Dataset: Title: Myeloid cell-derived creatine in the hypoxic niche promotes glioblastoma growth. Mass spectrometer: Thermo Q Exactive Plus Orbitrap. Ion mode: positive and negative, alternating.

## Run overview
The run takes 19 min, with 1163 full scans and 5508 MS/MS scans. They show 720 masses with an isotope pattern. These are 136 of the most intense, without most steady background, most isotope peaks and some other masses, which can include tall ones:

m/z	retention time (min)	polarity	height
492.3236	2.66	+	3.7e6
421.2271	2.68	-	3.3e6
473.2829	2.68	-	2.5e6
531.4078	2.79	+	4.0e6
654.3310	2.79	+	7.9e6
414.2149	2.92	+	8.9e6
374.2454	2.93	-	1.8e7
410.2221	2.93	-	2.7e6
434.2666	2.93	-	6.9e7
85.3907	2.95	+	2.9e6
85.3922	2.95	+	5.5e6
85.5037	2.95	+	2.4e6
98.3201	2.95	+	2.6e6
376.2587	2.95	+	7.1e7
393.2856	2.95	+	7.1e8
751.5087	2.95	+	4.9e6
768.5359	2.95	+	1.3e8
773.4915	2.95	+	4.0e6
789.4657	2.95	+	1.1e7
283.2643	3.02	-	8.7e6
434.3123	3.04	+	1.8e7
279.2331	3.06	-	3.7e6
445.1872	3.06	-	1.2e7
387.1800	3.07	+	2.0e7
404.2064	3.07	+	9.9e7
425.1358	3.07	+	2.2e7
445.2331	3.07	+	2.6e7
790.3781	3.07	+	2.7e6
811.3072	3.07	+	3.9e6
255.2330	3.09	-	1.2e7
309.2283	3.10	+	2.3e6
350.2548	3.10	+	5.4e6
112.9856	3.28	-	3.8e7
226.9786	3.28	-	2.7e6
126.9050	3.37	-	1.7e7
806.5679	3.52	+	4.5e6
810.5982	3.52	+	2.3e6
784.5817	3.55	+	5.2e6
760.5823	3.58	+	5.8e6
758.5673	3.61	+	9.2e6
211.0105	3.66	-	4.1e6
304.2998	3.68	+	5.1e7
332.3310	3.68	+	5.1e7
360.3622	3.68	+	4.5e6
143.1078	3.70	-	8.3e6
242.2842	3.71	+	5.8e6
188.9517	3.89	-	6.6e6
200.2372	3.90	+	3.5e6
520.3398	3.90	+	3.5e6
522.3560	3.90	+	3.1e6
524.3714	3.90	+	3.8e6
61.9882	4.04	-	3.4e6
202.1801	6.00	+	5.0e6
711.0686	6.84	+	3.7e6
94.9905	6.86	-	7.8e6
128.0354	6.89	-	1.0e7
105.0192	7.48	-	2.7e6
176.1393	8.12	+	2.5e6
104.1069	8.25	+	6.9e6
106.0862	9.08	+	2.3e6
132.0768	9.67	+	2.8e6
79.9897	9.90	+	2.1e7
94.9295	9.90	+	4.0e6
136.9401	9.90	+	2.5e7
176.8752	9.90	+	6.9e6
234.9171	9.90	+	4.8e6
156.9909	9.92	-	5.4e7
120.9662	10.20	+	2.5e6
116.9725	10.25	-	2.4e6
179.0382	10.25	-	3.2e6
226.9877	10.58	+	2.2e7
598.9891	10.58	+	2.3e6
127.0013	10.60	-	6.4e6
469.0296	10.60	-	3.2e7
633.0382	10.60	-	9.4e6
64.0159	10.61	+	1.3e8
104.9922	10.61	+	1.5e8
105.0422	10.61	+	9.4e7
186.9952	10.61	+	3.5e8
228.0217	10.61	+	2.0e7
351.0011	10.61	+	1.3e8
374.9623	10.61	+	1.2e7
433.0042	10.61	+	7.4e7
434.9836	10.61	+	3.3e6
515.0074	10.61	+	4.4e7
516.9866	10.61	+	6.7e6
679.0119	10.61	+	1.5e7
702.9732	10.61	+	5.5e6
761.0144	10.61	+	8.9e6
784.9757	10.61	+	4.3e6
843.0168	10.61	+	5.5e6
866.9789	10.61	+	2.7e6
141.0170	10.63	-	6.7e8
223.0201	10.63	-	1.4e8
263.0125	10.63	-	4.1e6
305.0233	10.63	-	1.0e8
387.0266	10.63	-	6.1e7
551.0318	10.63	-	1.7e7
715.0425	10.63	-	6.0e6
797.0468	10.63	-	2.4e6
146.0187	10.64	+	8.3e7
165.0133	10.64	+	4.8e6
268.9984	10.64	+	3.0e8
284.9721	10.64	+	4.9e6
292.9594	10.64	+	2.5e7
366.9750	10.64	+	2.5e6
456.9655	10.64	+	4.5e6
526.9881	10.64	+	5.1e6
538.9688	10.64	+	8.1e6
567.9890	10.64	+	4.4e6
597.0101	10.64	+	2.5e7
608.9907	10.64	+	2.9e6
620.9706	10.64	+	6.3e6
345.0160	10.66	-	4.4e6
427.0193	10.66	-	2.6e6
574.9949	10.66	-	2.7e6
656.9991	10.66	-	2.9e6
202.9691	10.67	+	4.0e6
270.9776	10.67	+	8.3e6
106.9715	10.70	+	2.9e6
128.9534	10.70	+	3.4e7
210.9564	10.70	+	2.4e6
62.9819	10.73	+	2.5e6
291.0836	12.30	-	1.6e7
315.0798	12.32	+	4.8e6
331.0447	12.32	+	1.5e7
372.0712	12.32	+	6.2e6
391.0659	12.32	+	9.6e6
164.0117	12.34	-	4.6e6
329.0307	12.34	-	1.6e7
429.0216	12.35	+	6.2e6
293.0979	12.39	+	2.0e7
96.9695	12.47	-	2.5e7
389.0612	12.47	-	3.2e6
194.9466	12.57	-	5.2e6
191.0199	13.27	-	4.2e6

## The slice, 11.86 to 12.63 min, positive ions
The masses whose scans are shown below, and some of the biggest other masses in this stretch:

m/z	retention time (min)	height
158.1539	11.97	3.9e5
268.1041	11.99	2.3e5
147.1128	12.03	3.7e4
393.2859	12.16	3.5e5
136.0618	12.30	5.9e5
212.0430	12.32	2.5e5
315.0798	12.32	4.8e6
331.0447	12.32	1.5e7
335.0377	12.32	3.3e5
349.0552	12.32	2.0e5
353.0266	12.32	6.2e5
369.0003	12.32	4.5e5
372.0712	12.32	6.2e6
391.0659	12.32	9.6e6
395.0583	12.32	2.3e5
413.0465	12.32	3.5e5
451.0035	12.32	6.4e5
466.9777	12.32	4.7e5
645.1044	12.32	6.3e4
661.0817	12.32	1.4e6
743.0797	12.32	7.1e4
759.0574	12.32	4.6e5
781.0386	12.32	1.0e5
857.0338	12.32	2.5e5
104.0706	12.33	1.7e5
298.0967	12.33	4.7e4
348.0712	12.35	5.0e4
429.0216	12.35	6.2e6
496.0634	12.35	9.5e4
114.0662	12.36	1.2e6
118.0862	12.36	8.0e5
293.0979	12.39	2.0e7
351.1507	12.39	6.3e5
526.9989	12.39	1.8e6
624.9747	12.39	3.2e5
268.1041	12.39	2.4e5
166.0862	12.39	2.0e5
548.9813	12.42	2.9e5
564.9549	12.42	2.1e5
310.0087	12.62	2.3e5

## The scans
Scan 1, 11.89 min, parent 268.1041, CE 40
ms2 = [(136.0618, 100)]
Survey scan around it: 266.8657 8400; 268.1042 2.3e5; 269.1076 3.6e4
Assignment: The ion is C10H14N5O4+. This scan alone may not settle the call.
Assigned peaks: 136.0618 C5H6N5+
Ranked candidates for C10H13N5O4 [M+H]+: 11% 2-(hydroxymethyl)-5-(2-imino-1H-purin-9-yl)oxolane-3,4-diol, N=c1nc2c(c[nH]1)ncn2C1OC(CO)C(O)C1O | 7% Adenosine, Nc1ncnc2c1ncn2C1OC(CO)C(O)C1O | 4% 2-(6-aminopurin-9-yl)oxane-3,4,5-triol, Nc1ncnc2c1ncn2C1OCC(O)C(O)C1O | 78% not listed

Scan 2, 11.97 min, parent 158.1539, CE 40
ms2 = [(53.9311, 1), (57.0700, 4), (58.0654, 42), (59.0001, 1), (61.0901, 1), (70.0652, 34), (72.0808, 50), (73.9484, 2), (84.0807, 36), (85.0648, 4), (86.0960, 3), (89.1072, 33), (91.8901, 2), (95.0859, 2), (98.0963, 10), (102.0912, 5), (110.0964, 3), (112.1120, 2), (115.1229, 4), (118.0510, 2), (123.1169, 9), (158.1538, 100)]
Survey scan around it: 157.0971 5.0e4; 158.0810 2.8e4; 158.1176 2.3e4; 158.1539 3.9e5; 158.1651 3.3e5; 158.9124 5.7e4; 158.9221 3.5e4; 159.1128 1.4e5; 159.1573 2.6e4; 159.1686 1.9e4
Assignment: Ion C9H20NO+, likely [M+H]+ of C9H19NO; structure open.
Assigned peaks: 57.0700 C4H9+ | 58.0654 C3H8N+ | 70.0652 C4H8N+ | 72.0808 C4H10N+ | 84.0807 C5H10N+ | 85.0648 C5H9O+ | 86.0960 C5H12N+ | 95.0859 C7H11+ | 98.0963 C6H12N+ | 102.0912 C5H12NO+ | 110.0964 C7H12N+ | 123.1169 C9H15+ | 158.1538 precursor
Ranked candidates for C9H19NO [M+H]+: 44% 2,2,6,6-Tetramethyl-4-piperidinol, CC1(C)CC(O)CC(C)(C)N1 | 56% not listed

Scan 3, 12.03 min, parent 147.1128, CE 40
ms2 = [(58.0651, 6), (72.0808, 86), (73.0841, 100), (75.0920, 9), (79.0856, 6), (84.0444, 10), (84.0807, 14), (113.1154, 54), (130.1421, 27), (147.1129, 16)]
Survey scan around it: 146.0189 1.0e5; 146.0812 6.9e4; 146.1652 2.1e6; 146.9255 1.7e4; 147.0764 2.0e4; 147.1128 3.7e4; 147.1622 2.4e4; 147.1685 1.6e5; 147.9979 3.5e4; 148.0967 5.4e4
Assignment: The ion is C6H15N2O2+. Much of the strong signal is not assigned to this ion. The spectrum may be mixed.

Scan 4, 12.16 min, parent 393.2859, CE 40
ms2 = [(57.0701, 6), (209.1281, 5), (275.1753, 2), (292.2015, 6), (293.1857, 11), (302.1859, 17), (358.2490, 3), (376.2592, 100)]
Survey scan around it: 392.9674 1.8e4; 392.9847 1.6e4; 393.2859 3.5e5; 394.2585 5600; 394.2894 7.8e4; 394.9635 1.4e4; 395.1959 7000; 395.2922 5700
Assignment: [M+NH4]+ of C21H33N3O3; best candidate, uncertain: CC(C)(C)C(=O)Nc1cc(NC(=O)C(C)(C)C)cc(NC(=O)C(C)(C)C)c1.
Assigned peaks: 57.0701 C4H9+ | 209.1281 C11H17N2O2+ | 292.2015 C16H26N3O2+ | 293.1857 C16H25N2O3+ | 376.2592 C21H34N3O3+
Ranked candidates for C21H33N3O3 [M+NH4]+: 65% CC(C)(C)C(=O)Nc1cc(NC(=O)C(C)(C)C)cc(NC(=O)C(C)(C)C)c1 | 5% N-[3,5-bis(2-methylbutanoylamino)phenyl]-2-methylbutanamide, CCC(C)C(=O)Nc1cc(NC(=O)C(C)CC)cc(NC(=O)C(C)CC)c1 | 30% not listed

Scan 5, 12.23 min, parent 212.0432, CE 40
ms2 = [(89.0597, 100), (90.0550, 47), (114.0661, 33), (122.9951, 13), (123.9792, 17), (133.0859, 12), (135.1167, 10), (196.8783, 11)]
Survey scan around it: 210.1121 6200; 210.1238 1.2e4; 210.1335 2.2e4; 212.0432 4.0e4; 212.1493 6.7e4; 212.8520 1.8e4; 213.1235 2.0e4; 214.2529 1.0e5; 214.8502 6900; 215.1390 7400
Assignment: Likely Phosphocreatine, CN(CC(=O)O)C(=N)NP(=O)(O)O (C4H10N3O5P, [M+H]+). Class: Carboxylic acids and derivatives. The spectrum may be mixed.
Assigned peaks: 90.0550 C3H8NO2+ | 114.0661 C4H8N3O+ | 123.9792 CH3NO4P+
Ranked candidates for C4H10N3O5P [M+H]+: 84% Phosphocreatine, CN(CC(=O)O)C(=N)NP(=O)(O)O | 16% not listed

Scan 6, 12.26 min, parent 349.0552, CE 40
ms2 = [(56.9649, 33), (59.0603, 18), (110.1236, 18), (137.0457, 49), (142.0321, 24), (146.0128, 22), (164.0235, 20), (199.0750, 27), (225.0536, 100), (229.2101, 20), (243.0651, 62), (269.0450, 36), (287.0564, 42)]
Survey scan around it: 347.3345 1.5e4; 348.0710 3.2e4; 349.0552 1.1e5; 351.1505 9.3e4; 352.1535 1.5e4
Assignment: Ion formula probably C10H14N4O8P+. This scan alone may not settle the call.
Assigned peaks: 59.0603 C2H7N2+ | 137.0457 C5H5N4O+
Ranked candidates for C10H13N4O8P [M+H]+: 43% Inosine-5'-monophosphate, O=c1nc[nH]c2c1ncn2C1OC(COP(=O)(O)O)C(O)C1O | 57% not listed

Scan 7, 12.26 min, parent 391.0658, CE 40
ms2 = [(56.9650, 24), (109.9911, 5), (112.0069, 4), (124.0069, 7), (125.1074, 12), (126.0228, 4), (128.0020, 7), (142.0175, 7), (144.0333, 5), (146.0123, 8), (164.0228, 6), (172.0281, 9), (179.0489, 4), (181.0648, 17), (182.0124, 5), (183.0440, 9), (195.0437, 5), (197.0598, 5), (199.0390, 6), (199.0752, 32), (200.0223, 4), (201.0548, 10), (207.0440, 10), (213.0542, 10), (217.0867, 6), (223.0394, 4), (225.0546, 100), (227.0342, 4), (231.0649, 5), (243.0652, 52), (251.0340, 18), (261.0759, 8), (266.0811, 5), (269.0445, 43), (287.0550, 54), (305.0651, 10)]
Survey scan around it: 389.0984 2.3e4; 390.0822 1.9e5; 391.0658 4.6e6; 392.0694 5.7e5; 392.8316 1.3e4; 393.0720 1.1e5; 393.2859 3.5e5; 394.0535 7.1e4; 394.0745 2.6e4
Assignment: Precursor loses C3H2O3 to 305.0651. By mass alone: 125.1074 C7H13N2+. No confident formula. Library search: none.

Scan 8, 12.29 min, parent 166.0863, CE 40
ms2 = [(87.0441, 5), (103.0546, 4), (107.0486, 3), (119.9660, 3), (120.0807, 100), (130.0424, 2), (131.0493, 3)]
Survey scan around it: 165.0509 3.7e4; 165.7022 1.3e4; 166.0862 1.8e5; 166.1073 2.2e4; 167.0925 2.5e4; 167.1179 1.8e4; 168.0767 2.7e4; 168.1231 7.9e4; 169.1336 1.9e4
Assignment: Phenylalanine, NC(Cc1ccccc1)C(=O)O; C9H11NO2, [M+H]+. No standard was run. Class: Carboxylic acids and derivatives.
Assigned peaks: 87.0441 C4H7O2+ | 103.0546 C8H7+ | 120.0807 C8H10N+ phenylalanine immonium
Ranked candidates for C9H11NO2 [M+H]+: 93% Phenylalanine, NC(Cc1ccccc1)C(=O)O | 7% not listed

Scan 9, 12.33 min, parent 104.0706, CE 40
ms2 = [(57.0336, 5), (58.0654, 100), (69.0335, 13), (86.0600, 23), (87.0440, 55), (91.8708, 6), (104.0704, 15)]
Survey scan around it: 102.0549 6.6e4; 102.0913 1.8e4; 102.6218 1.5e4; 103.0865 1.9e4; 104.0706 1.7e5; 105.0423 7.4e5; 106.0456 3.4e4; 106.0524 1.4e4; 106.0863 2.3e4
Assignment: The ion is C4H10NO2+.
Assigned peaks: 57.0336 C3H5O+ | 58.0654 C3H8N+ | 69.0335 C4H5O+ | 86.0600 C4H8NO+ | 87.0440 C4H7O2+ | 104.0704 precursor

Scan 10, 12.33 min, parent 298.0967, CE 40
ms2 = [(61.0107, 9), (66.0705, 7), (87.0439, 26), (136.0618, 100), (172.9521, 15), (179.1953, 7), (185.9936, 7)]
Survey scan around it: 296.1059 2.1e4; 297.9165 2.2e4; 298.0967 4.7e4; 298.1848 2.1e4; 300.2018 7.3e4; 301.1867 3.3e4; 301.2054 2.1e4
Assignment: Likely 5'-methylthioadenosine, CSCC1OC(n2cnc3c(N)ncnc32)C(O)C1O or a close isomer (C11H15N5O3S, [M+H]+).
Assigned peaks: 61.0107 C2H5S+ | 87.0439 C4H7O2+ | 136.0618 C5H6N5+
Ranked candidates for C11H15N5O3S [M+H]+: 22% 5'-methylthioadenosine, CSCC1OC(n2cnc3c(N)ncnc32)C(O)C1O | 78% not listed

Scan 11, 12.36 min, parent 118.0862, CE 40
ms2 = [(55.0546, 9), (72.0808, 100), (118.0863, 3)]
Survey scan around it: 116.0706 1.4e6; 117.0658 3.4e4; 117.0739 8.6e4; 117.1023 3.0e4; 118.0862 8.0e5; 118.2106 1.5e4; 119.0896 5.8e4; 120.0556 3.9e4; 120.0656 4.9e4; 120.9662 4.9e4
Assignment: The ion is C5H12NO2+.
Assigned peaks: 55.0546 C4H7+ | 72.0808 C4H10N+ | 118.0863 precursor

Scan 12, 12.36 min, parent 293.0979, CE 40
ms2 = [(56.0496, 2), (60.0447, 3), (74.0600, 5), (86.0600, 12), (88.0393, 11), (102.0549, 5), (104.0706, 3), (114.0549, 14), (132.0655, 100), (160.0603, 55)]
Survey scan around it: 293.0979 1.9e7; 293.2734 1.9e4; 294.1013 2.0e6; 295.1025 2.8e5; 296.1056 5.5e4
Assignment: [M+H]+ of EDTA (C10H16N2O8); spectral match. O=C(O)CN(CCN(CC(=O)O)CC(=O)O)CC(=O)O.
Assigned peaks: 56.0496 C3H6N+ | 60.0447 C2H6NO+ | 74.0600 C3H8NO+ | 86.0600 C4H8NO+ | 88.0393 C3H6NO2+ | 102.0549 C4H8NO2+ | 104.0706 C4H10NO2+ | 114.0549 C5H8NO2+ | 132.0655 C5H10NO3+ | 160.0603 C6H10NO4+ from *CCN(CC(=O)O)CC(=O)O

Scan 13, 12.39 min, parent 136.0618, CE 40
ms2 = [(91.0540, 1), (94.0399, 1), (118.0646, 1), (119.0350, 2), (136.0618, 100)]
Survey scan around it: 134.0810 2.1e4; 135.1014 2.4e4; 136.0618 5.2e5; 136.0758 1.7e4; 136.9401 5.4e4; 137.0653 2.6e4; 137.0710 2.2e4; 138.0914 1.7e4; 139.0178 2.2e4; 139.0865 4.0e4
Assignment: The ion is C5H6N5+. Possibly formed in the source.
Assigned peaks: 94.0399 C4H4N3+ | 119.0350 C5H3N4+ | 136.0618 precursor

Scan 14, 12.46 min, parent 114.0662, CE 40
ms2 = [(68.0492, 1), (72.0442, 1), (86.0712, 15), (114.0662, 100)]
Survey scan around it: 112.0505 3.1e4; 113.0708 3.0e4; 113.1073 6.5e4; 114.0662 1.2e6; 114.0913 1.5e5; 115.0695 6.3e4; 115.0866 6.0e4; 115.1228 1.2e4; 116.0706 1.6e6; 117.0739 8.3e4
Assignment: The ion is C4H8N3O+. Possibly formed in the source.
Assigned peaks: 72.0442 C3H6NO+ | 86.0712 C3H8N3+ | 114.0662 precursor

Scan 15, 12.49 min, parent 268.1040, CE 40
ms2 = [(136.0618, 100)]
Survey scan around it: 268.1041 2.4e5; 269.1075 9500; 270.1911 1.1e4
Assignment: The ion is C10H14N5O4+.
Assigned peaks: 136.0618 C5H6N5+
Ranked candidates for C10H13N5O4 [M+H]+: 16% 2-(hydroxymethyl)-5-(2-imino-1H-purin-9-yl)oxolane-3,4-diol, N=c1nc2c(c[nH]1)ncn2C1OC(CO)C(O)C1O | 7% Adenosine, Nc1ncnc2c1ncn2C1OC(CO)C(O)C1O | 4% 2-(6-aminopurin-9-yl)oxane-3,4,5-triol, Nc1ncnc2c1ncn2C1OCC(O)C(O)C1O | 4% Nc1nncc2c1ncn2C1OC(CO)C(O)C1O | 69% not listed

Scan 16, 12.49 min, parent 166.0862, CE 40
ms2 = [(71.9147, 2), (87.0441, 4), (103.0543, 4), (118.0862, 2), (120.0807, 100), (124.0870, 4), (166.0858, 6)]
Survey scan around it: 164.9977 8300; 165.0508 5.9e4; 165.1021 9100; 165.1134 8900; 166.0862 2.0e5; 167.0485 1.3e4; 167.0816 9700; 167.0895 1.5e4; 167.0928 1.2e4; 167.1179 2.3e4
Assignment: Phenylalanine, NC(Cc1ccccc1)C(=O)O; C9H11NO2, [M+H]+. No standard was run. Class: Carboxylic acids and derivatives.
Assigned peaks: 87.0441 C4H7O2+ | 120.0807 C8H10N+ phenylalanine immonium | 166.0858 precursor
Ranked candidates for C9H11NO2 [M+H]+: 93% Phenylalanine, NC(Cc1ccccc1)C(=O)O | 7% not listed

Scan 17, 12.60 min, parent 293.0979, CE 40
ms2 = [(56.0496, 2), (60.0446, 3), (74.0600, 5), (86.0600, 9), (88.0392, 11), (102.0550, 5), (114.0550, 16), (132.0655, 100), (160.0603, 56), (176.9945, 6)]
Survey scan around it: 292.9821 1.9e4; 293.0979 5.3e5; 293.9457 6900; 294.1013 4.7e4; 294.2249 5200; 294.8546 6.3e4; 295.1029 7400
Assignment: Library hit: EDTA; C10H16N2O8; [M+H]+; O=C(O)CN(CCN(CC(=O)O)CC(=O)O)CC(=O)O.
Assigned peaks: 56.0496 C3H6N+ | 60.0446 C2H6NO+ | 74.0600 C3H8NO+ | 86.0600 C4H8NO+ | 88.0392 C3H6NO2+ | 102.0550 C4H8NO2+ | 114.0550 C5H8NO2+ | 132.0655 C5H10NO3+ | 160.0603 C6H10NO4+ from *CCN(CC(=O)O)CC(=O)O

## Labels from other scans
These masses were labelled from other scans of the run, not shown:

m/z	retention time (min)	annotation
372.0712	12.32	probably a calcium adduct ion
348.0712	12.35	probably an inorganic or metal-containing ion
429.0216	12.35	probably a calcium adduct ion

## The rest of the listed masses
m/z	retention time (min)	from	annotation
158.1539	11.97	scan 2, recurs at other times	probably C9H19NO [M+H]+ (perhaps background, or a peak's tail)
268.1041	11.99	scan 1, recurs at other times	probably C10H14N5O4+ (perhaps background, or a peak's tail)
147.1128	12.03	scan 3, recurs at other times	probably C6H15N2O2+ (the spectrum may be mixed) (perhaps background, or a peak's tail)
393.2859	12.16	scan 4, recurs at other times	tentatively CC(C)(C)C(=O)Nc1cc(NC(=O)C(C)(C)C)cc(NC(=O)C(C)(C)C)c1, C21H33N3O3 [M+NH4]+, usually a lab contaminant (perhaps background, or a peak's tail)
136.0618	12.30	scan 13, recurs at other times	C5H6N5+ (perhaps background, or a peak's tail)
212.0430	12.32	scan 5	likely Phosphocreatine, C4H10N3O5P [M+H]+ (the spectrum may be mixed)
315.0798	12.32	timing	probably [M+Na]+ of the molecule that gives 293.0979 (putatively EDTA), usually a lab contaminant
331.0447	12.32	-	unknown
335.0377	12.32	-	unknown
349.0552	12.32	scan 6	tentatively C10H14N4O8P+
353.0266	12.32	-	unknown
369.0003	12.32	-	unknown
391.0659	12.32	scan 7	unknown
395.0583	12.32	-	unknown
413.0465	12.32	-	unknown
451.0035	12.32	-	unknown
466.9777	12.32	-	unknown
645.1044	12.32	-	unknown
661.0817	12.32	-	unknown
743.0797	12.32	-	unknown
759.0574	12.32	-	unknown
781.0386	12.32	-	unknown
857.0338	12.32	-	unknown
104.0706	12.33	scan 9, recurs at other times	C4H10NO2+ (perhaps background, or a peak's tail)
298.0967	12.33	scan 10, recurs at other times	likely 5'-methylthioadenosine or an isomer, C11H15N5O3S [M+H]+ (perhaps background, or a peak's tail)
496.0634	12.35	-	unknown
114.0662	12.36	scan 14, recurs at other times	C4H8N3O+ (perhaps background, or a peak's tail)
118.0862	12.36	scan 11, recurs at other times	C5H12NO2+ (perhaps background, or a peak's tail)
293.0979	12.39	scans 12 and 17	putatively EDTA, C10H16N2O8 [M+H]+, usually a lab contaminant
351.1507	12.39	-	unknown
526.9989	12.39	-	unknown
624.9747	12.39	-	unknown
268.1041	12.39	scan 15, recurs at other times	C10H14N5O4+ (perhaps background, or a peak's tail)
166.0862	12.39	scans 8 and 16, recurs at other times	Phenylalanine, C9H11NO2 [M+H]+ (perhaps background, or a peak's tail)
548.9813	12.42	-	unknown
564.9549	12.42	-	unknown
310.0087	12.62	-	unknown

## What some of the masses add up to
- At 12.39 min, 2 masses probably come from one molecule, putatively EDTA (C10H16N2O8), usually a lab contaminant: 293.0979 [M+H]+ and 315.0798 [M+Na]+.